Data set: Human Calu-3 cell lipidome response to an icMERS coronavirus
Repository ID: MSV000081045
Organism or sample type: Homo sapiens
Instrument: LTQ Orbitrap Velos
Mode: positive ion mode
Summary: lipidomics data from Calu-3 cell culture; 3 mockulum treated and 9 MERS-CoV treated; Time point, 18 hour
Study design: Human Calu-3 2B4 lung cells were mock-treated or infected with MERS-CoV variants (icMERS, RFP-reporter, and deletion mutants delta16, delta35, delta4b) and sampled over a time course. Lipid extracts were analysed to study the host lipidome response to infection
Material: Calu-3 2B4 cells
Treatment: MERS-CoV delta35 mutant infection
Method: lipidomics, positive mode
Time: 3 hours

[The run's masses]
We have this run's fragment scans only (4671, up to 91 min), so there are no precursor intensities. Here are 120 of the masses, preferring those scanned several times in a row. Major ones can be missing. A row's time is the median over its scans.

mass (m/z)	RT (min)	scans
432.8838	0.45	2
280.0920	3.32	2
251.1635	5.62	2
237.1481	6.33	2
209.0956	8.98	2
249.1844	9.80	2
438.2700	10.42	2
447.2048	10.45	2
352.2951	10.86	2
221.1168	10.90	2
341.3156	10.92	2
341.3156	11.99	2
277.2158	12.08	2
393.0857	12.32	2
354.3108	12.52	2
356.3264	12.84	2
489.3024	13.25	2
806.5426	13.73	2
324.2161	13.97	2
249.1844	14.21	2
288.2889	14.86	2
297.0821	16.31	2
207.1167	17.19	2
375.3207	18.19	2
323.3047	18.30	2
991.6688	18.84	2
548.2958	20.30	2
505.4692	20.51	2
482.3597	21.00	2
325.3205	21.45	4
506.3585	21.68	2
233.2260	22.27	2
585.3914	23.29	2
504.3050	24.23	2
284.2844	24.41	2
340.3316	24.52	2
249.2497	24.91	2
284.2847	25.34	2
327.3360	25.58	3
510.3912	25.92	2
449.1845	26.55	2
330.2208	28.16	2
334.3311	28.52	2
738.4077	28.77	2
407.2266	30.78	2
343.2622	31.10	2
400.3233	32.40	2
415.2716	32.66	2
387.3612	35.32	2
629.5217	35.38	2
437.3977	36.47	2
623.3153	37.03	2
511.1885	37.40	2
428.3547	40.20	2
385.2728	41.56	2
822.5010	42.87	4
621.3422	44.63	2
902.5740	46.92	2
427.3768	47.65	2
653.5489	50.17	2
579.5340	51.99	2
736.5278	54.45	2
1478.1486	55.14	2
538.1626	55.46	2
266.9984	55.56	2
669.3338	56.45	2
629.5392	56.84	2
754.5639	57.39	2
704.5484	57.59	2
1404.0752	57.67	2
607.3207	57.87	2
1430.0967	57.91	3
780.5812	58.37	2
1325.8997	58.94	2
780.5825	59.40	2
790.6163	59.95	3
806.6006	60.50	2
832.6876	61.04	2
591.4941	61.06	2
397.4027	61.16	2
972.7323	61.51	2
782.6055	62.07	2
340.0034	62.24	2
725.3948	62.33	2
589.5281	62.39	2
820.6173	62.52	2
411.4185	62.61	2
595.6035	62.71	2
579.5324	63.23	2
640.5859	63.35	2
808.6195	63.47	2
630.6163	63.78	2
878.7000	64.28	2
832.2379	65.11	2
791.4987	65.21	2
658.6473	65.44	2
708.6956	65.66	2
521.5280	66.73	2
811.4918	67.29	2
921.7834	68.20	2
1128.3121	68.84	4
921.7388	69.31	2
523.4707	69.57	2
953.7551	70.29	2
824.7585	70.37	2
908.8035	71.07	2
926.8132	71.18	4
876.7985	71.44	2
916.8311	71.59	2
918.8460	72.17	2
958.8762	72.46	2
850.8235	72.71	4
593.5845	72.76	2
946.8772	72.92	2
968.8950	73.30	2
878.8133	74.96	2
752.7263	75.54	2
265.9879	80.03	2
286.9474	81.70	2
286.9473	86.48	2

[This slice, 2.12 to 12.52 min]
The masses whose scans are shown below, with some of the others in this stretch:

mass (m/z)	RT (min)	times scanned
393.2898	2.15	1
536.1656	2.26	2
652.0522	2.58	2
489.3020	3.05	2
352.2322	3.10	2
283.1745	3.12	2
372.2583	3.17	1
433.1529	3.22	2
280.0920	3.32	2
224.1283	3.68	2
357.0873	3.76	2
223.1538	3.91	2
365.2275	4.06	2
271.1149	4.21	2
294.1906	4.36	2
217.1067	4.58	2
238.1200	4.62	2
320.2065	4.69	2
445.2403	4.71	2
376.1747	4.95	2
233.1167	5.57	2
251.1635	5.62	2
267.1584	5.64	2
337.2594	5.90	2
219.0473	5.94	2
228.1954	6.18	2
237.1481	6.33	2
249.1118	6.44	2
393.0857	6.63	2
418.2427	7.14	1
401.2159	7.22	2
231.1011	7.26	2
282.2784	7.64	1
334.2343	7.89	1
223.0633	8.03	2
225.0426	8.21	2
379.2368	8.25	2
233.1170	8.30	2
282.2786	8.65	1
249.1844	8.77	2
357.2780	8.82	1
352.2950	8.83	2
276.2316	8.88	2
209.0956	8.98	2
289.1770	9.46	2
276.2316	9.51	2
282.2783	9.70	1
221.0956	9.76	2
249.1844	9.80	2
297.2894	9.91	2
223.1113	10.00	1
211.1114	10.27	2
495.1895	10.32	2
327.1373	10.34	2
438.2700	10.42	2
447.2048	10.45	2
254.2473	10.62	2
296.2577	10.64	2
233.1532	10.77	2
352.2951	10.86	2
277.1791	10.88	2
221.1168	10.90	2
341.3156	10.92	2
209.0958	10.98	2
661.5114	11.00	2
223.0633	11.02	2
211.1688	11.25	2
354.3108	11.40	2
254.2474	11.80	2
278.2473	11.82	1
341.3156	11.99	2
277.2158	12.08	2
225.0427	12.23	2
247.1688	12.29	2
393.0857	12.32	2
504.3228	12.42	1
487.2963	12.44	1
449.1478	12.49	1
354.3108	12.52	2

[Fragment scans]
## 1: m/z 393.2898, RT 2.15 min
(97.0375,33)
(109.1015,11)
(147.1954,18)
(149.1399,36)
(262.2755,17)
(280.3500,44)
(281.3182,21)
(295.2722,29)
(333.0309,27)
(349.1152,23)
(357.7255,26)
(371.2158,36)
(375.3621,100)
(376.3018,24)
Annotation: Fragments with one fitting formula: 149.1399 C5H17N4O+, 109.1015 C8H13+. Formula: undetermined. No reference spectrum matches.

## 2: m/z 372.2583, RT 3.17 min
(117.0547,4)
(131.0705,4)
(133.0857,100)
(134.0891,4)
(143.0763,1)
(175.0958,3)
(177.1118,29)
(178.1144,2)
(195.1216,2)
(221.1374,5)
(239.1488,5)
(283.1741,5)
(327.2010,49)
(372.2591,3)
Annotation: Ion formula probably C16H38NO8+. Estimated probability 0.57.
Possible structures for C16H34O8 [M+NH4]+ (probability):
- CCOCCOCCOCCOCCOCCOCCOCCO (28%)
- CCC(O)COCCOCCOCCOCCOCCOCCO (5%)
- something else (67%)
Peaks:
- 133.0857 = C6H13O3+
- 177.1118 = C8H17O4+
- 239.1488 = C10H23O6+ (loss of C6H15NO2)
- 283.1741 = C12H27O7+ (loss of C4H11NO)
- 327.2010 = C14H31O8+ (loss of C2H7N)
- 372.2591 = precursor

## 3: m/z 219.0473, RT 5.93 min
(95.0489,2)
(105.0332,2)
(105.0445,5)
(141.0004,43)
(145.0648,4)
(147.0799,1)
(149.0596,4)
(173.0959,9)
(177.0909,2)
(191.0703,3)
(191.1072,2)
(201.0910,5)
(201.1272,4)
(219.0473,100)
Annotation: [M+H]+ of C12H10O2S, probably Diphenylsulfone, O=S(=O)(c1ccccc1)c1ccccc1. Estimated probability 0.89. Class: Benzene and substituted derivatives.
Possible structures for C12H10O2S [M+H]+ (probability):
- Diphenylsulfone, O=S(=O)(c1ccccc1)c1ccccc1 (89%)
- something else (11%)
Peaks:
- 95.0489 = C6H7O+ (loss of C6H4OS)
- 105.0332 = C7H5O+ (loss of C5H6OS)
- 141.0004 = C6H5O2S+ from *S(=O)(=O)c1ccccc1
- 145.0648 = C10H9O+ (loss of C2H2OS)
- 149.0596 = C9H9O2+ (loss of C3H2S)
- 219.0473 = precursor

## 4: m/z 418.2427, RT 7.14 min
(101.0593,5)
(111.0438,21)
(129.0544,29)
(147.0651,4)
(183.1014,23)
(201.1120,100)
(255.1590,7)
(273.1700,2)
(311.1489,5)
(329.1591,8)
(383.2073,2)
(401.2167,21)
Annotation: Tentative: (AA-BD)2 cylic (C20H32O8, [M+NH4]+), O=C1CCCCC(=O)OCCCCOC(=O)CCCCC(=O)OCCCCO1, or a close isomer.
Peaks:
- 101.0593 = C5H9O2+
- 111.0438 = C6H7O2+
- 129.0544 = C6H9O3+
- 147.0651 = C6H11O4+
- 183.1014 = C10H15O3+
- 201.1120 = C10H17O4+
- 255.1590 = C14H23O4+ (loss of C6H13NO4)
- 401.2167 = C20H33O8+ (loss of NH3)

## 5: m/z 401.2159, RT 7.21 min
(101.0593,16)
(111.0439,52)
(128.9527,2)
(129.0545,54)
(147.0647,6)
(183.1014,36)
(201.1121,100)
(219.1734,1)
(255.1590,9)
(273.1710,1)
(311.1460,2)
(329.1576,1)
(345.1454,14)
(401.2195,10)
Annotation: Comes out with scan 4, and the two masses fit one molecule, C20H32O8, as [M+NH4]+ there and [M+H]+ here. The ion is then C20H33O8+.
Peaks:
- 101.0593 = C5H9O2+
- 111.0439 = C6H7O2+
- 129.0545 = C6H9O3+
- 147.0647 = C6H11O4+
- 183.1014 = C10H15O3+
- 201.1121 = C10H17O4+
- 255.1590 = C14H23O4+ (loss of C6H10O4)
- 401.2195 = precursor

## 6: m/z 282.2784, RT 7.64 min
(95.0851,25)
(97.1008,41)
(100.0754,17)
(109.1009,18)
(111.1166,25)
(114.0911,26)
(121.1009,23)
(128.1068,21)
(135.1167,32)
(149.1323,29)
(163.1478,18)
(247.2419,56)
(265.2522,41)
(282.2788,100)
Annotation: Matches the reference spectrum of FA 18:1 amide: C18H35NO, ion [M+H]+. Belongs to fatty acid amide.
Peaks:
- 95.0851 = C7H11+ (loss of C11H25NO)
- 97.1008 = C7H13+ (loss of C11H23NO)
- 100.0754 = C5H10NO+ (loss of C13H26)
- 109.1009 = C8H13+ (loss of C10H23NO)
- 111.1166 = C8H15+ (loss of C10H21NO)
- 114.0911 = C6H12NO+ (loss of C12H24)
- 121.1009 = C9H13+
- 128.1068 = C7H14NO+ (loss of C11H22)
- 135.1167 = C10H15+
- 149.1323 = C11H17+
- 247.2419 = C18H31+ (loss of H2O + NH3)
- 265.2522 = C18H33O+ (loss of NH3)
- 282.2788 = precursor

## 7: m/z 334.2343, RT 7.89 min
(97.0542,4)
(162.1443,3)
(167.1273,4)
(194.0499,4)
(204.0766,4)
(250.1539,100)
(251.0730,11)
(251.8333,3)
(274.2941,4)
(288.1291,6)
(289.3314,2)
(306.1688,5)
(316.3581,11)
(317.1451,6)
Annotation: Ion formula C18H33NNaO3+; adduct and structure open. Another ion of the same compound would help confirm this. Estimated probability 0.98.

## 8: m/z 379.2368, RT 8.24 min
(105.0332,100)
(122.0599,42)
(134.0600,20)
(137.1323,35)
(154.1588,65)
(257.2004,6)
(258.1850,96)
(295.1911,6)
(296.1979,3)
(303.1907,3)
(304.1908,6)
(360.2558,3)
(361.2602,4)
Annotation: Ion C24H31N2O2+, likely [M+H]+ of C24H30N2O2; structure open. Estimated probability 0.96. Class: Benzene and substituted derivatives.
Possible structures for C24H30N2O2 [M+H]+ (probability):
- N-[(5-benzamido-1,3,3-trimethylcyclohexyl)methyl]benzamide, CC1(C)CC(NC(=O)c2ccccc2)CC(C)(CNC(=O)c2ccccc2)C1 (45%)
- N-[4-(2-benzamidopropan-2-yl)-1-methylcyclohexyl]benzamide, CC1(NC(=O)c2ccccc2)CCC(C(C)(C)NC(=O)c2ccccc2)CC1 (4%)
- something else (51%)
Peaks:
- 105.0332 = C7H5O+
- 122.0599 = C7H8NO+
- 134.0600 = C8H8NO+
- 137.1323 = C10H17+
- 154.1588 = C10H20N+
- 257.2004 = C17H25N2+ (loss of C7H6O2)
- 258.1850 = C17H24NO+ (loss of C7H7NO)

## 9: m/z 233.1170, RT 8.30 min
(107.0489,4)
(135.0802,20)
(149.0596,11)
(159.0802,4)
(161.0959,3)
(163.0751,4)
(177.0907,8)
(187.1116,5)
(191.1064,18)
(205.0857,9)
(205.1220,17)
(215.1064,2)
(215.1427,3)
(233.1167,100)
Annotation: Ion formula C14H17O3+; adduct and structure open. Estimated probability 0.99.
Peaks:
- 107.0489 = C7H7O+ (loss of C7H10O2)
- 135.0802 = C9H11O+ (loss of C5H6O2)
- 149.0596 = C9H9O2+ (loss of C5H8O)
- 159.0802 = C11H11O+ (loss of C3H6O2)
- 161.0959 = C11H13O+ (loss of C3H4O2)
- 163.0751 = C10H11O2+ (loss of C4H6O)
- 177.0907 = C11H13O2+ (loss of C3H4O)
- 187.1116 = C13H15O+ (loss of CH2O2)
- 191.1064 = C12H15O2+ (loss of C2H2O)
- 205.0857 = C12H13O3+ (loss of C2H4)
- 205.1220 = C13H17O2+ (loss of CO)
- 215.1064 = C14H15O2+ (loss of H2O)
- 233.1167 = precursor

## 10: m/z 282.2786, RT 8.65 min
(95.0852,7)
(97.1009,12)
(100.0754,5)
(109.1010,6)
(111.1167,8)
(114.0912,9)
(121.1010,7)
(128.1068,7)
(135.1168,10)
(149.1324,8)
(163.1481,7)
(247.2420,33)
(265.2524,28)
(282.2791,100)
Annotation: [M+H]+ of FA 18:1 amide, C18H35NO; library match, given at the level the spectrum supports.
Peaks:
- 95.0852 = C7H11+ (loss of C11H25NO)
- 97.1009 = C7H13+ (loss of C11H23NO)
- 100.0754 = C5H10NO+ (loss of C13H26)
- 109.1010 = C8H13+ (loss of C10H23NO)
- 111.1167 = C8H15+ (loss of C10H21NO)
- 114.0912 = C6H12NO+ (loss of C12H24)
- 121.1010 = C9H13+
- 128.1068 = C7H14NO+ (loss of C11H22)
- 135.1168 = C10H15+
- 149.1324 = C11H17+
- 247.2420 = C18H31+ (loss of H2O + NH3)
- 265.2524 = C18H33O+ (loss of NH3)
- 282.2791 = precursor

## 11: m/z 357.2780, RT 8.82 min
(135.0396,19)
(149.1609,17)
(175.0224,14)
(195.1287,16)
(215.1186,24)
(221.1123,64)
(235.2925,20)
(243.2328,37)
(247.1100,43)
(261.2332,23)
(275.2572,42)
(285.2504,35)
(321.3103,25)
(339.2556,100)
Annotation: Ion formula probably C24H37O2+. Some main peaks are unassigned, so the spectrum may be mixed.

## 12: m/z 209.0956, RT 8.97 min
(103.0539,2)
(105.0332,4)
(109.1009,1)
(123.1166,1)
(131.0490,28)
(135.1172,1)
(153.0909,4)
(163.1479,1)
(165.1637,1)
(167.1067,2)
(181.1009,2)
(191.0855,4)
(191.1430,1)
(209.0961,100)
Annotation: Ion C15H13O+, likely [M+H]+ of C15H12O; structure open. Estimated probability 0.97. Class: Linear 1,3-diarylpropanoids.
Possible structures for C15H12O [M+H]+ (probability):
- Chalcone, O=C(C=Cc1ccccc1)c1ccccc1 (48%)
- something else (52%)
Peaks:
- 103.0539 = C8H7+ (loss of C7H6O)
- 105.0332 = C7H5O+ (loss of C8H8)
- 131.0490 = C9H7O+ (loss of C6H6)
- 181.1009 = C14H13+ (loss of CO)
- 191.0855 = C15H11+ (loss of H2O)
- 209.0961 = precursor

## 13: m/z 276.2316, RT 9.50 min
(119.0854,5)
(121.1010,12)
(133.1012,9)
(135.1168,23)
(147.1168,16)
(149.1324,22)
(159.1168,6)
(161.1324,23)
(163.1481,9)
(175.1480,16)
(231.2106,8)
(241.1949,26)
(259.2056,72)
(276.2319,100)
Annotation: Ion formula C18H30NO+; adduct and structure open. Estimated probability 0.98.
Peaks:
- 119.0854 = C9H11+ (loss of C9H19NO)
- 121.1010 = C9H13+ (loss of C9H17NO)
- 133.1012 = C10H13+ (loss of C8H17NO)
- 135.1168 = C10H15+ (loss of C8H15NO)
- 147.1168 = C11H15+ (loss of C7H15NO)
- 149.1324 = C11H17+ (loss of C7H13NO)
- 159.1168 = C12H15+ (loss of C6H15NO)
- 161.1324 = C12H17+ (loss of C6H13NO)
- 163.1481 = C12H19+ (loss of C6H11NO)
- 175.1480 = C13H19+ (loss of C5H11NO)
- 231.2106 = C17H27+ (loss of CH3NO)
- 241.1949 = C18H25+ (loss of H2O + NH3)
- 259.2056 = C18H27O+ (loss of NH3)
- 276.2319 = precursor

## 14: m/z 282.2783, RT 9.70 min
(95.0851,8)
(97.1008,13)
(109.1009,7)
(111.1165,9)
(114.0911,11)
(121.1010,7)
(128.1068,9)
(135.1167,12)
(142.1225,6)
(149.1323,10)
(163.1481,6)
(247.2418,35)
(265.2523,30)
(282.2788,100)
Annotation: C18H35NO, seen as [M+H]+: FA 18:1 amide. The chain is known only by its carbons and double bonds. Compound class: fatty acid amide.
Peaks:
- 95.0851 = C7H11+ (loss of C11H25NO)
- 97.1008 = C7H13+ (loss of C11H23NO)
- 109.1009 = C8H13+ (loss of C10H23NO)
- 111.1165 = C8H15+ (loss of C10H21NO)
- 114.0911 = C6H12NO+ (loss of C12H24)
- 121.1010 = C9H13+
- 128.1068 = C7H14NO+ (loss of C11H22)
- 135.1167 = C10H15+
- 142.1225 = C8H16NO+ (loss of C10H20)
- 149.1323 = C11H17+
- 247.2418 = C18H31+ (loss of H2O + NH3)
- 265.2523 = C18H33O+ (loss of NH3)
- 282.2788 = precursor

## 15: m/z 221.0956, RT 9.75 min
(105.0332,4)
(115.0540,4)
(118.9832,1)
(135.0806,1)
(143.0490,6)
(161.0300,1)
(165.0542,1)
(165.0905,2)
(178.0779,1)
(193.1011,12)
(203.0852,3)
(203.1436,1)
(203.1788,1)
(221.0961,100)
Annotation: Ion formula C16H13O+; adduct and structure open. Estimated probability 1.00.
Peaks:
- 105.0332 = C7H5O+ (loss of C9H8)
- 115.0540 = C9H7+ (loss of C7H6O)
- 143.0490 = C10H7O+ (loss of C6H6)
- 193.1011 = C15H13+ (loss of CO)
- 203.0852 = C16H11+ (loss of H2O)
- 221.0961 = precursor

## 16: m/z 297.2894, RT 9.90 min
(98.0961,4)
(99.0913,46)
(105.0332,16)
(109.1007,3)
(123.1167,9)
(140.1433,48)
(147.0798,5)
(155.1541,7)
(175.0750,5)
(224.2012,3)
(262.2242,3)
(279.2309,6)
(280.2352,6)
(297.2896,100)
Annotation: Ion C18H37N2O+, likely [M+H]+ of C18H36N2O; structure open. Estimated probability 0.85.
Possible structures for C18H36N2O [M+H]+ (probability):
- N-(2,2,6,6-tetramethylpiperidin-4-yl)nonanamide, CCCCCCCCC(=O)NC1CC(C)(C)NC(C)(C)C1 (16%)
- CC1(C)CC(OC2CC(C)(C)NC(C)(C)C2)CC(C)(C)N1 (14%)
- CC1(C)CCCC(C)(C)N1N1C(C)(C)CC(O)CC1(C)C (10%)
- something else (60%)
Peaks:
- 98.0961 = C6H12N+ (loss of C12H25NO)
- 99.0913 = C5H11N2+ (loss of C13H26O)
- 109.1007 = C8H13+ (loss of C10H24N2O)
- 123.1167 = C9H15+ (loss of C9H22N2O)
- 140.1433 = C9H18N+ (loss of C9H19NO)
- 155.1541 = C9H19N2+ (loss of C9H18O)
- 224.2012 = C14H26NO+ (loss of C4H11N)
- 297.2896 = precursor

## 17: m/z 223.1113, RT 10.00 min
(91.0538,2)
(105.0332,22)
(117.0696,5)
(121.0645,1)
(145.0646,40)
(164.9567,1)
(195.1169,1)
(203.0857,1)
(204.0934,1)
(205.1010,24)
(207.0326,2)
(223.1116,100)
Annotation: Ion C16H15O+, likely [M+H]+ of C16H14O; structure open. Estimated probability 0.92.
Possible structures for C16H14O [M+H]+ (probability):
- Dypnone, CC(=CC(=O)c1ccccc1)c1ccccc1 (27%)
- 2-methyl-1,3-diphenylprop-2-en-1-one, CC(=Cc1ccccc1)C(=O)c1ccccc1 (4%)
- something else (69%)
Peaks:
- 91.0538 = C7H7+ (loss of C9H8O)
- 105.0332 = C7H5O+ (loss of C9H10)
- 117.0696 = C9H9+ (loss of C7H6O)
- 145.0646 = C10H9O+ (loss of C6H6)
- 205.1010 = C16H13+ (loss of H2O)
- 223.1116 = precursor

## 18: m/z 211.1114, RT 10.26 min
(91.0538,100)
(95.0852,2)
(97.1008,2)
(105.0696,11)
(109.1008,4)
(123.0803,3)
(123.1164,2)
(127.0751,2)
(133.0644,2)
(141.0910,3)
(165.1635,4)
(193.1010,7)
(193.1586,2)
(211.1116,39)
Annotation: Ion C15H15O+, likely [M+H]+ of C15H14O; structure open. Estimated probability 0.99. Class: Linear 1,3-diarylpropanoids.
Peaks:
- 91.0538 = C7H7+ (loss of C8H8O)
- 105.0696 = C8H9+ (loss of C7H6O)
- 193.1010 = C15H13+ (loss of H2O)
- 211.1116 = precursor

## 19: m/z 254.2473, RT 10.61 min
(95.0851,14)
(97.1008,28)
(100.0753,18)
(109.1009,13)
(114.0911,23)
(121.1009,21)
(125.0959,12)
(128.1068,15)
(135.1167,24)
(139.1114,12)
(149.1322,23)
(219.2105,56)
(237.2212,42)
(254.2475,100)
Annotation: Ion C16H32NO+, likely [M+H]+ of C16H31NO; structure open. Estimated probability 0.91. Class: Fatty Acyls.
Peaks:
- 95.0851 = C7H11+ (loss of C9H21NO)
- 97.1008 = C7H13+ (loss of C9H19NO)
- 100.0753 = C5H10NO+ (loss of C11H22)
- 109.1009 = C8H13+ (loss of C8H19NO)
- 114.0911 = C6H12NO+ (loss of C10H20)
- 121.1009 = C9H13+
- 125.0959 = C8H13O+ (loss of C8H19N)
- 128.1068 = C7H14NO+ (loss of C9H18)
- 135.1167 = C10H15+
- 139.1114 = C9H15O+ (loss of C7H17N)
- 219.2105 = C16H27+ (loss of H2O + NH3)
- 237.2212 = C16H29O+ (loss of NH3)
- 254.2475 = precursor

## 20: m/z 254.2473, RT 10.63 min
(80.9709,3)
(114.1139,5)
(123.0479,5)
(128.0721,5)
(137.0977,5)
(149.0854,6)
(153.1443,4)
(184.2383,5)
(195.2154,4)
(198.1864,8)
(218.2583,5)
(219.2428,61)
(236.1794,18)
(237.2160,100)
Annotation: Ion formula probably C16H32NO+. Some main peaks are unassigned, so the spectrum may be mixed.

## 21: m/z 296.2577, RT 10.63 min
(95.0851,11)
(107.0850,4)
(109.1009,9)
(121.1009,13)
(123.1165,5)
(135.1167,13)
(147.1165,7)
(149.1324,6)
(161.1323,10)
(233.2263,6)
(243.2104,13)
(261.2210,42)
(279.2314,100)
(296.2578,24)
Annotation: Ion formula C18H34NO2+; adduct and structure open. Estimated probability 1.00.
Peaks:
- 95.0851 = C7H11+
- 109.1009 = C8H13+ (loss of C10H21NO2)
- 121.1009 = C9H13+ (loss of C9H21NO2)
- 123.1165 = C9H15+ (loss of C9H19NO2)
- 135.1167 = C10H15+ (loss of C8H19NO2)
- 147.1165 = C11H15+
- 149.1324 = C11H17+ (loss of C7H17NO2)
- 161.1323 = C12H17+
- 233.2263 = C17H29+ (loss of CH5NO2)
- 243.2104 = C18H27+ (loss of 2 H2O + NH3)
- 261.2210 = C18H29O+ (loss of H2O + NH3)
- 279.2314 = C18H31O2+ (loss of NH3)
- 296.2578 = precursor

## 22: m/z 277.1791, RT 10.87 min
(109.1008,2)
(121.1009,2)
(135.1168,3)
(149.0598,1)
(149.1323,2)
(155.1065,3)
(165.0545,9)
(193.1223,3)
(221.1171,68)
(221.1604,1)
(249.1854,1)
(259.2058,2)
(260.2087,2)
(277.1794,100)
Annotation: Ion formula C17H25O3+; adduct and structure open. Estimated probability 1.00.
Peaks:
- 155.1065 = C9H15O2+ (loss of C8H10O)
- 165.0545 = C9H9O3+ (loss of C8H16)
- 221.1171 = C13H17O3+ (loss of C4H8)
- 277.1794 = precursor

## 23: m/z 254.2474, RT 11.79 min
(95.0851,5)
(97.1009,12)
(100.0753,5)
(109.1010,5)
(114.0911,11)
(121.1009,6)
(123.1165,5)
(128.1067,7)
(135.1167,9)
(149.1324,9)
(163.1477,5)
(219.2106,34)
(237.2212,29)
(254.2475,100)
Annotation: Ion C16H32NO+, likely [M+H]+ of C16H31NO; structure open. Estimated probability 0.91. Class: Fatty Acyls.
Peaks:
- 95.0851 = C7H11+ (loss of C9H21NO)
- 97.1009 = C7H13+ (loss of C9H19NO)
- 100.0753 = C5H10NO+ (loss of C11H22)
- 109.1010 = C8H13+ (loss of C8H19NO)
- 114.0911 = C6H12NO+ (loss of C10H20)
- 121.1009 = C9H13+
- 123.1165 = C9H15+ (loss of C7H17NO)
- 128.1067 = C7H14NO+ (loss of C9H18)
- 135.1167 = C10H15+
- 219.2106 = C16H27+ (loss of H2O + NH3)
- 237.2212 = C16H29O+ (loss of NH3)
- 254.2475 = precursor

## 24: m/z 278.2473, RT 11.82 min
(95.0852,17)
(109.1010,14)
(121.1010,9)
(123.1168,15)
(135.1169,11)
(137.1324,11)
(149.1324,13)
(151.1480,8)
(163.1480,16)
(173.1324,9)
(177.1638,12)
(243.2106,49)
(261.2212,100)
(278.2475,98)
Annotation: Ion formula C18H32NO+; adduct and structure open. Estimated probability 0.98.
Peaks:
- 95.0852 = C7H11+ (loss of C11H21NO)
- 109.1010 = C8H13+ (loss of C10H19NO)
- 121.1010 = C9H13+ (loss of C9H19NO)
- 123.1168 = C9H15+ (loss of C9H17NO)
- 135.1169 = C10H15+ (loss of C8H17NO)
- 137.1324 = C10H17+ (loss of C8H15NO)
- 149.1324 = C11H17+ (loss of C7H15NO)
- 151.1480 = C11H19+ (loss of C7H13NO)
- 163.1480 = C12H19+ (loss of C6H13NO)
- 177.1638 = C13H21+ (loss of C5H11NO)
- 243.2106 = C18H27+ (loss of H2O + NH3)
- 261.2212 = C18H29O+ (loss of NH3)
- 278.2475 = precursor

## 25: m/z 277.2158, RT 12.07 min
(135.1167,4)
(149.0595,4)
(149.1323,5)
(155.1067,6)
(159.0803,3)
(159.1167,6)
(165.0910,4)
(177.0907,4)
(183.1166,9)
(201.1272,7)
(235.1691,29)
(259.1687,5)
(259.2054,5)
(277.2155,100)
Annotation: Ion formula C18H29O2+; adduct and structure open. Estimated probability 1.00.
Peaks:
- 135.1167 = C10H15+ (loss of C8H14O2)
- 149.0595 = C9H9O2+ (loss of C9H20)
- 149.1323 = C11H17+ (loss of C7H12O2)
- 155.1067 = C9H15O2+ (loss of C9H14)
- 159.1167 = C12H15+ (loss of C6H14O2)
- 165.0910 = C10H13O2+ (loss of C8H16)
- 177.0907 = C11H13O2+ (loss of C7H16)
- 235.1691 = C15H23O2+ (loss of C3H6)
- 259.2054 = C18H27O+ (loss of H2O)
- 277.2155 = precursor

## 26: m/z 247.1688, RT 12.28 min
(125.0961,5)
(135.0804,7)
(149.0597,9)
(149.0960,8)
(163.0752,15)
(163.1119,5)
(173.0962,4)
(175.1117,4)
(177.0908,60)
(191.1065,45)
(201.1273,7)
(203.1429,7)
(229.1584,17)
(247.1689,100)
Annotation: Ion formula C16H23O2+; adduct and structure open. Estimated probability 1.00.
Possible structures for C16H22O2 [M+H]+ (probability):
- 3-(4-ethoxyphenyl)-2,2-diethylcyclobutan-1-one, CCOc1ccc(C2CC(=O)C2(CC)CC)cc1 (10%)
- something else (90%)
Peaks:
- 125.0961 = C8H13O+ (loss of C8H10O)
- 135.0804 = C9H11O+ (loss of C7H12O)
- 149.0597 = C9H9O2+ (loss of C7H14)
- 149.0960 = C10H13O+ (loss of C6H10O)
- 163.0752 = C10H11O2+ (loss of C6H12)
- 163.1119 = C11H15O+ (loss of C5H8O)
- 173.0962 = C12H13O+ (loss of C4H10O)
- 175.1117 = C12H15O+ (loss of C4H8O)
- 177.0908 = C11H13O2+ (loss of C5H10)
- 191.1065 = C12H15O2+ (loss of C4H8)
- 201.1273 = C14H17O+ (loss of C2H6O)
- 203.1429 = C14H19O+ (loss of C2H4O)
- 229.1584 = C16H21O+ (loss of H2O)
- 247.1689 = precursor

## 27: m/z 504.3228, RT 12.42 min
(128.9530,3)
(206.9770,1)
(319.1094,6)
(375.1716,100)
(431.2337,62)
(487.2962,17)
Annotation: Ion formula probably C29H47NO4P+. Estimated probability 0.59.
Possible structures for C29H43O4P [M+NH4]+ (probability):
- CC(C)(C)c1cc2c(c(C(C)(C)C)c1)OP(=O)(O)Oc1c(cc(C(C)(C)C)cc1C(C)(C)C)C2 (47%)
- something else (53%)
Peaks:
- 319.1094 = C17H20O4P+ (loss of C12H27N)
- 375.1716 = C21H28O4P+ (loss of C8H19N)
- 431.2337 = C25H36O4P+ (loss of C4H11N)
- 487.2962 = C29H44O4P+ (loss of NH3)

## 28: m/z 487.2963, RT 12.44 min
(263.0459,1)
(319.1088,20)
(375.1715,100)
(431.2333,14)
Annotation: Tentatively CC(C)(C)c1cc2c(c(C(C)(C)C)c1)OP(=O)(O)Oc1c(cc(C(C)(C)C)cc1C(C)(C)C)C2 (C29H43O4P, [M+H]+). Estimated probability 0.54. Class: Organic phosphoric acids and derivatives.
Possible structures for C29H43O4P [M+H]+ (probability):
- CC(C)(C)c1cc2c(c(C(C)(C)C)c1)OP(=O)(O)Oc1c(cc(C(C)(C)C)cc1C(C)(C)C)C2 (54%)
- CC(C)(C)c1ccc2c(C(C)(C)C)c1Cc1c(C(C)(C)C)ccc(c1C(C)(C)C)OP(=O)(O)O2 (4%)
- COP1(=O)Oc2c(cc(C(C)(C)C)cc2C(C)(C)C)-c2cc(C(C)(C)C)cc(C(C)(C)C)c2O1 (4%)
- CC(C)(C)c1cc2c(c(C(C)(C)C)c1)Cc1c(cc(C(C)(C)C)cc1C(C)(C)C)OP(=O)(O)O2 (4%)
- something else (34%)
Peaks:
- 319.1088 = C17H20O4P+ (loss of C12H24)
- 375.1715 = C21H28O4P+ (loss of C8H16)
- 431.2333 = C25H36O4P+ (loss of C4H8)

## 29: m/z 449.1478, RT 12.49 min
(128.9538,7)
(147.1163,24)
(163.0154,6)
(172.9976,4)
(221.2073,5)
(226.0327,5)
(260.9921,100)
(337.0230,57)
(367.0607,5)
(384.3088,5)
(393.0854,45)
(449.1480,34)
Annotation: Neutral losses: C4H8 to 393.0854. Fragments with one fitting formula: 147.1163 C11H15+. Formula: undetermined. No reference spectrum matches.

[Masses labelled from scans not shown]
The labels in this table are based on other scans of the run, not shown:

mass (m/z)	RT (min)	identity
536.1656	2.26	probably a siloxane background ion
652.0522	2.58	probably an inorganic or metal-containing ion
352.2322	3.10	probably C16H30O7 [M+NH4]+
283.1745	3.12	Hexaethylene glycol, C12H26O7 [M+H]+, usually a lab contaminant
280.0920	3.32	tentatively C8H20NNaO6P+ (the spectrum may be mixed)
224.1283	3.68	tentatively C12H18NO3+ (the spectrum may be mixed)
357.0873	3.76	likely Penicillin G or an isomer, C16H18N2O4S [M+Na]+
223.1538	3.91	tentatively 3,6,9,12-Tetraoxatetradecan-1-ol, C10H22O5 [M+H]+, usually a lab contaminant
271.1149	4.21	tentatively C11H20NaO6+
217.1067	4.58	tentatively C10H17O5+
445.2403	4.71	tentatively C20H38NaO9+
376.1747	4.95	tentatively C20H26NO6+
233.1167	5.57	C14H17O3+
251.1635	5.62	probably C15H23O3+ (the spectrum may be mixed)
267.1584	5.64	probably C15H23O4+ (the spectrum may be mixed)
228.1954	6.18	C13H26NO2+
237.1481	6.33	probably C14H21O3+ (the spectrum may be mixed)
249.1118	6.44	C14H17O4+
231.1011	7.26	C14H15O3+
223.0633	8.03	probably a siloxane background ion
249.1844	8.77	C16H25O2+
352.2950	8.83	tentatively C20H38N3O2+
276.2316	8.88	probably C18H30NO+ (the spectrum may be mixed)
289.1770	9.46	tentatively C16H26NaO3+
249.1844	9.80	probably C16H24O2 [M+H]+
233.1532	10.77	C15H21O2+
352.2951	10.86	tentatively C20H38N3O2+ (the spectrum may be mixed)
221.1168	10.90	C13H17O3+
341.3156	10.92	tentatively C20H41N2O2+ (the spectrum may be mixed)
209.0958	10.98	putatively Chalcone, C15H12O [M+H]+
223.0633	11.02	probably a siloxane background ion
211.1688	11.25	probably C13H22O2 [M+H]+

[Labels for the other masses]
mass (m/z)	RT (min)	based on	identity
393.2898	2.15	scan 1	not assigned
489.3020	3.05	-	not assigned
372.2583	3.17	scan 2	tentatively C16H38NO8+
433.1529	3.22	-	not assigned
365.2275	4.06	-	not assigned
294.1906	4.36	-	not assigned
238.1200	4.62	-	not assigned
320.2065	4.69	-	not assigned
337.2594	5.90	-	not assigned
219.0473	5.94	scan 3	likely Diphenylsulfone, C12H10O2S [M+H]+, usually a lab contaminant
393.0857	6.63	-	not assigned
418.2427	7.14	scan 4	tentatively (AA-BD)2 cylic or an isomer, C20H32O8 [M+NH4]+, usually a lab contaminant
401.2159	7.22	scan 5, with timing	probably [M+H]+ of the molecule that gives 418.2427 (tentatively (AA-BD)2 cylic or an isomer), usually a lab contaminant
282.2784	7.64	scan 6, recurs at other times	putatively FA 18:1 amide, C18H35NO [M+H]+, usually a lab contaminant (perhaps background, or a peak's tail)
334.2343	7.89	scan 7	probably C18H33NNaO3+
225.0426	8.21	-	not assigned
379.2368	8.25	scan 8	probably C24H30N2O2 [M+H]+
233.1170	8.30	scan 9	C14H17O3+
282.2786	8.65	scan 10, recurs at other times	putatively FA 18:1 amide, C18H35NO [M+H]+, usually a lab contaminant (perhaps background, or a peak's tail)
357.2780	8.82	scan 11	tentatively C24H37O2+ (the spectrum may be mixed)
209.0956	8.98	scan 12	probably C15H12O [M+H]+
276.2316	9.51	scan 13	C18H30NO+
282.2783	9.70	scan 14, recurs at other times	putatively FA 18:1 amide, C18H35NO [M+H]+, usually a lab contaminant (perhaps background, or a peak's tail)
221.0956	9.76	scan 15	C16H13O+
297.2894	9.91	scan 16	probably C18H36N2O [M+H]+
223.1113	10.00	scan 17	probably C16H14O [M+H]+
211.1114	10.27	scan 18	probably C15H14O [M+H]+
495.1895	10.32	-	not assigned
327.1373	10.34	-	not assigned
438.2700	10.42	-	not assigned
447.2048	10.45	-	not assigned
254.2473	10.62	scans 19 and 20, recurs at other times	probably C16H31NO [M+H]+ (perhaps background, or a peak's tail)
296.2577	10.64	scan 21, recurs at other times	C18H34NO2+ (perhaps background, or a peak's tail)
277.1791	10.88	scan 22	C17H25O3+
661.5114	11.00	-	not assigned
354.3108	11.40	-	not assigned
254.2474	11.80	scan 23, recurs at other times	probably C16H31NO [M+H]+ (perhaps background, or a peak's tail)
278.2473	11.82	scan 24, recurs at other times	C18H32NO+ (perhaps background, or a peak's tail)
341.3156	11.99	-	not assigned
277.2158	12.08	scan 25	C18H29O2+
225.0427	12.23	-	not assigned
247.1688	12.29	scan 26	C16H23O2+
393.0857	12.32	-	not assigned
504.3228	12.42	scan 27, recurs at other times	tentatively C29H47NO4P+ (perhaps background, or a peak's tail)
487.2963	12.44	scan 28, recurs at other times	tentatively CC(C)(C)c1cc2c(c(C(C)(C)C)c1)OP(=O)(O)Oc1c(cc(C(C)(C)C)cc1C(C)(C)C)C2, C29H43O4P [M+H]+, usually a lab contaminant (perhaps background, or a peak's tail)
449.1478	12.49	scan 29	not assigned
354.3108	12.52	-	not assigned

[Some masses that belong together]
- At 7.14 min, 2 masses probably come from one molecule, tentatively (AA-BD)2 cylic or an isomer (C20H32O8), usually a lab contaminant: 418.2427 [M+NH4]+ and 401.2159 [M+H]+.